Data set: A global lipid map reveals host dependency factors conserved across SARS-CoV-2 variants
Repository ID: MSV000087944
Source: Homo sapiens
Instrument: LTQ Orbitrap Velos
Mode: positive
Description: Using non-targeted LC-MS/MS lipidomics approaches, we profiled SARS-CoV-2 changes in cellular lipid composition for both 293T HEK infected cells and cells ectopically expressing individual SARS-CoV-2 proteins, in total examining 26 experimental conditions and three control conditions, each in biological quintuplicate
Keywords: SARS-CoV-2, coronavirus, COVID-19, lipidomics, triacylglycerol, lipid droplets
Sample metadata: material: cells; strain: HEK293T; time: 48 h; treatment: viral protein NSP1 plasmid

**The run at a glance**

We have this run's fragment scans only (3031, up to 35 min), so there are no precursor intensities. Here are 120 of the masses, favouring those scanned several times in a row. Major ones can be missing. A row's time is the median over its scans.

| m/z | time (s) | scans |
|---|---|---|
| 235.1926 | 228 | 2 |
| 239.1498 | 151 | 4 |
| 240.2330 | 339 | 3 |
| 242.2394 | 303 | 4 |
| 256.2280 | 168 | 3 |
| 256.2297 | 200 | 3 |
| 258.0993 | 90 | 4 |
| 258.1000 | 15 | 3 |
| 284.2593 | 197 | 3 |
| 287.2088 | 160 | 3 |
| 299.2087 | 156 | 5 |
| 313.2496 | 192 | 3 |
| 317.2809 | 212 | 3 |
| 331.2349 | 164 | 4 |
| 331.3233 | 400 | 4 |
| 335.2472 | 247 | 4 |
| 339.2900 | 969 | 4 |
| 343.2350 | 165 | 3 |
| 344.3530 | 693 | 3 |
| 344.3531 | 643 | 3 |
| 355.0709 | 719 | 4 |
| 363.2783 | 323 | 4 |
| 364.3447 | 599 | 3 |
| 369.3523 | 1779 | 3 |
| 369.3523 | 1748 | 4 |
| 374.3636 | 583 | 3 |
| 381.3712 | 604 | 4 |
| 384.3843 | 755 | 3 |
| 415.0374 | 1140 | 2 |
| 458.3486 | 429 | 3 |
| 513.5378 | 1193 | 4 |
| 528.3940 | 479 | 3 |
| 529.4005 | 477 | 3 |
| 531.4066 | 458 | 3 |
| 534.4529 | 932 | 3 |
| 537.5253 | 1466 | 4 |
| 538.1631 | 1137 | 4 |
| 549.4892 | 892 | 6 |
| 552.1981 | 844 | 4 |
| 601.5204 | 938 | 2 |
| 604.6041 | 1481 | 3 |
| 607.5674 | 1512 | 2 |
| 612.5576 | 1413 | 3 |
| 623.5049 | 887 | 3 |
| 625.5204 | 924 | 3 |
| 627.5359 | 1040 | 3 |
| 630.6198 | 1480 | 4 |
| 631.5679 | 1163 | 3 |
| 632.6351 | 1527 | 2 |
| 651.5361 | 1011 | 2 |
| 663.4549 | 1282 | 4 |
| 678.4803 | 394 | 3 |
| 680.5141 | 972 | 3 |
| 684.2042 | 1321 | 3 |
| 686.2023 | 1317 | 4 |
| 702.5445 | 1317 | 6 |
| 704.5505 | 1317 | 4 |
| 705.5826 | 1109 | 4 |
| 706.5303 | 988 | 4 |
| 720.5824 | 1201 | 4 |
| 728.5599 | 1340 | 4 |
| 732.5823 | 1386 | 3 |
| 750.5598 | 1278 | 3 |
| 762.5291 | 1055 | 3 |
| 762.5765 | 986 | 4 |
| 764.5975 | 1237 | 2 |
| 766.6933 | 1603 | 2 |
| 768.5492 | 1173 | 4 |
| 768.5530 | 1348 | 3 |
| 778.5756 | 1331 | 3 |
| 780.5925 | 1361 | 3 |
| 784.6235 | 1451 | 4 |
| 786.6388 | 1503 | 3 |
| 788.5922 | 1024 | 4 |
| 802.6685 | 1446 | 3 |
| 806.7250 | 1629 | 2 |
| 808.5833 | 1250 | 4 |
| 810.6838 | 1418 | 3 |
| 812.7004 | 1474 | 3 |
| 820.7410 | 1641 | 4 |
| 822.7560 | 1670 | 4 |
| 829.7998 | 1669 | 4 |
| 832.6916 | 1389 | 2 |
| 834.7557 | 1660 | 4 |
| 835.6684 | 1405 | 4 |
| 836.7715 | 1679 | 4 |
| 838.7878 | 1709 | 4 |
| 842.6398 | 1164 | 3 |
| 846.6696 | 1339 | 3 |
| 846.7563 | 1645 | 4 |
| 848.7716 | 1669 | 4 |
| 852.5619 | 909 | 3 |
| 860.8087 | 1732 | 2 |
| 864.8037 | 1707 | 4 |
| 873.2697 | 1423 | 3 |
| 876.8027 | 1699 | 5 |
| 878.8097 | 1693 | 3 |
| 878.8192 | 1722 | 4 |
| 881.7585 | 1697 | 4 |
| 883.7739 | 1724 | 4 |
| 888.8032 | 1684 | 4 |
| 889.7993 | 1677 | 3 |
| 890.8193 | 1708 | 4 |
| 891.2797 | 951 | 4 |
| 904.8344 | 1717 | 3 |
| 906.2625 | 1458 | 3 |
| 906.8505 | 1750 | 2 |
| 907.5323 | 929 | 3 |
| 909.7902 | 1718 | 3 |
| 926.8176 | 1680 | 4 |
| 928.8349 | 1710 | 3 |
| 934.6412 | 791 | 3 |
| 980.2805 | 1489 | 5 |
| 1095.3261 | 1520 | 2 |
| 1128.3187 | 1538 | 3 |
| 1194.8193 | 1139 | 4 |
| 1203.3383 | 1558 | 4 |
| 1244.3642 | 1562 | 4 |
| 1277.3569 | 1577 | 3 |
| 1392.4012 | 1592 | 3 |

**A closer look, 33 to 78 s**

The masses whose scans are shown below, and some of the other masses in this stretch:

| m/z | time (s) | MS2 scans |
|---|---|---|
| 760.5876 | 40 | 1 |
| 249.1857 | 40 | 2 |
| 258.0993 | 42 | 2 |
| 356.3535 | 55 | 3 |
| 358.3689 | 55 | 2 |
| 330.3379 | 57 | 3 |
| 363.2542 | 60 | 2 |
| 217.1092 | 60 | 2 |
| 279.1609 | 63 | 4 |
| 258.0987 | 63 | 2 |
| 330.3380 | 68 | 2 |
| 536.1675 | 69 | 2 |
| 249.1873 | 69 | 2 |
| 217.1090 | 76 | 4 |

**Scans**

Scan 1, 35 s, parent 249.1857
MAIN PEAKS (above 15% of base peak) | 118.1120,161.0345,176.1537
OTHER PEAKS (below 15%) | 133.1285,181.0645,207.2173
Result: Ion formula probably C16H25O2+. This scan alone may not settle the call. Much of the strong signal is not assigned to this ion.

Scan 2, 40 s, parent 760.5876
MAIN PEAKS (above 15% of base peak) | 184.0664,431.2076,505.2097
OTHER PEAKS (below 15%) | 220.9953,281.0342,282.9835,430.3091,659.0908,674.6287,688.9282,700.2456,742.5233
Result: Ion formula probably C42H83NO8P+. This scan alone may not settle the call.

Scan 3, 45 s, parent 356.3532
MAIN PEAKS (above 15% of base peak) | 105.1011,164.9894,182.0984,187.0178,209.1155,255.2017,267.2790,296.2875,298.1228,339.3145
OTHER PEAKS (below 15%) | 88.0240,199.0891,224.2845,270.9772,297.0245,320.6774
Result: Ion formula C22H46NO2+; adduct and structure open. Much of the strong signal is not assigned to this ion.

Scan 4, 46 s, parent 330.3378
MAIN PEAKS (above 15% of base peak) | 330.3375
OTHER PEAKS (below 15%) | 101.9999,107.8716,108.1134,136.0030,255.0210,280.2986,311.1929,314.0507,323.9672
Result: Ion formula probably C20H44NO2+. This scan alone may not settle the call.

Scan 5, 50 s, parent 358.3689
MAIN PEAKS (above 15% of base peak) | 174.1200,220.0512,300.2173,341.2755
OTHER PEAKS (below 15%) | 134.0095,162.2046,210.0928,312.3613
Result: Ion formula probably C22H48NO2+. Much of the strong signal is not assigned to this ion.

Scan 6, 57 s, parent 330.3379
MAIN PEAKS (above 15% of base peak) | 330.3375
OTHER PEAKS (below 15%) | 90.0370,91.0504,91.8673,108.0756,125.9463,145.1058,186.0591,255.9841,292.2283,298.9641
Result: Ion formula C20H44NO2+; adduct and structure open. This scan alone may not settle the call.

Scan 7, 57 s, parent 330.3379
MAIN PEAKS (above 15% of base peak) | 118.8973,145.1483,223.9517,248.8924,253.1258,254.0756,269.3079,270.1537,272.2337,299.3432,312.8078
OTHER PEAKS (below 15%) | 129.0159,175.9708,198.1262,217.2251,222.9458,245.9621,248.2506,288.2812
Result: Ion formula probably C20H44NO2+. This scan alone may not settle the call. Much of the strong signal is not assigned to this ion.

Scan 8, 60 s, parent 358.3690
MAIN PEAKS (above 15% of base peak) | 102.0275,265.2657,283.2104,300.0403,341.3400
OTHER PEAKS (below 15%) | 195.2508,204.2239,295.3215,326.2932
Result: Ion formula probably C22H48NO2+. Much of the strong signal is not assigned to this ion.

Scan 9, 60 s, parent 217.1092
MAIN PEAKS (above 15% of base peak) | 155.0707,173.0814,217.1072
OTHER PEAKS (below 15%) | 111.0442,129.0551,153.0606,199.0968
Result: Small ions: 173.0814 C8H13O4+, 155.0707 C8H11O3+, 129.0551 C6H9O3+, 111.0442 C6H7O2+. No confident formula. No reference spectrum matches.

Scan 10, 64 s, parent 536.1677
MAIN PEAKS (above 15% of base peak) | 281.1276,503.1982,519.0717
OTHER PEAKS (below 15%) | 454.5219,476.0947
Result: Reads as siloxane background ion. This scan alone may not settle the call.

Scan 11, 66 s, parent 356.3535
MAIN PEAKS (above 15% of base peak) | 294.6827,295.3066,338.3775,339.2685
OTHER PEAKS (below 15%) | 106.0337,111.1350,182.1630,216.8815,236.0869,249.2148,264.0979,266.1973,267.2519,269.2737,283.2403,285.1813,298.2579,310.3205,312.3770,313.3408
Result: Ion formula probably C22H46NO2+. This scan alone may not settle the call. Much of the strong signal is not assigned to this ion.

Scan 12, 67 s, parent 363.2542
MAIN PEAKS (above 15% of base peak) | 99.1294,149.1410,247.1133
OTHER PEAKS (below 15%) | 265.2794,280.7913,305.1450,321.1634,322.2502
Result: Ion formula probably C22H35O4+. This scan alone may not settle the call. Much of the strong signal is not assigned to this ion.

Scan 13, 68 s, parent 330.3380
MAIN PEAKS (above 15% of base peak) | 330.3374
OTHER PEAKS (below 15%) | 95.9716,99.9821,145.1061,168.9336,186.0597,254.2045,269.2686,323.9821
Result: Ion formula probably C20H44NO2+. This scan alone may not settle the call.

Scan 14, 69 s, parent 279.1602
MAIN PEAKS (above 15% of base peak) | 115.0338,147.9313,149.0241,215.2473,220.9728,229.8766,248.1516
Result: Ion formula probably C16H23O4+. This scan alone may not settle the call.

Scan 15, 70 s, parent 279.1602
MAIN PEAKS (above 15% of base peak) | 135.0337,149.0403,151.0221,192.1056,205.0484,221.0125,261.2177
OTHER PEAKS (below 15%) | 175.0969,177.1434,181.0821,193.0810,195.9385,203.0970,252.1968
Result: Ion formula probably C16H23O4+. This scan alone may not settle the call. Much of the strong signal is not assigned to this ion.

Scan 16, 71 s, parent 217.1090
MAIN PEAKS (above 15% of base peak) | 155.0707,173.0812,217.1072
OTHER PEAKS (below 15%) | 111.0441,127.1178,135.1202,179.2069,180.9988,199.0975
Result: Small ions: 173.0812 C8H13O4+, 155.0707 C8H11O3+, 111.0441 C6H7O2+. No confident formula. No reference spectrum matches.

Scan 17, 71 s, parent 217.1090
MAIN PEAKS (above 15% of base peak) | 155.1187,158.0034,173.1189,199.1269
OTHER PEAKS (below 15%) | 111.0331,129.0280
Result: Losses from the precursor: CO2 to 173.1189. No confident formula. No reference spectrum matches.

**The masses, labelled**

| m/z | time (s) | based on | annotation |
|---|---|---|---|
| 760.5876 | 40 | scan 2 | tentatively C42H83NO8P+ |
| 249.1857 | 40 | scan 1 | tentatively C16H25O2+ (the spectrum may be mixed) |
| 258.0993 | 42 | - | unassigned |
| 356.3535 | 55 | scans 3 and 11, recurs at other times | probably C22H46NO2+ (the spectrum may be mixed) (perhaps background, or a peak's tail) |
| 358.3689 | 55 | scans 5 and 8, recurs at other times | tentatively C22H48NO2+ (the spectrum may be mixed) (perhaps background, or a peak's tail) |
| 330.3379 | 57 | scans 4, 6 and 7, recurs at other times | tentatively C20H44NO2+ (perhaps background, or a peak's tail) |
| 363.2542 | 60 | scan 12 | tentatively C22H35O4+ (the spectrum may be mixed) |
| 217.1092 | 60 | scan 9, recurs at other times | unassigned (perhaps background, or a peak's tail) |
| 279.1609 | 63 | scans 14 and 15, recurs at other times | tentatively C16H23O4+ (perhaps background, or a peak's tail) |
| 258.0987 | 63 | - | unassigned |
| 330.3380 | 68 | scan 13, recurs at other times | tentatively C20H44NO2+ (perhaps background, or a peak's tail) |
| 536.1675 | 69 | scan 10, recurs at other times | probably a siloxane background ion (perhaps background, or a peak's tail) |
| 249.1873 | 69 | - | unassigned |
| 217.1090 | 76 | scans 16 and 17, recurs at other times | unassigned (perhaps background, or a peak's tail) |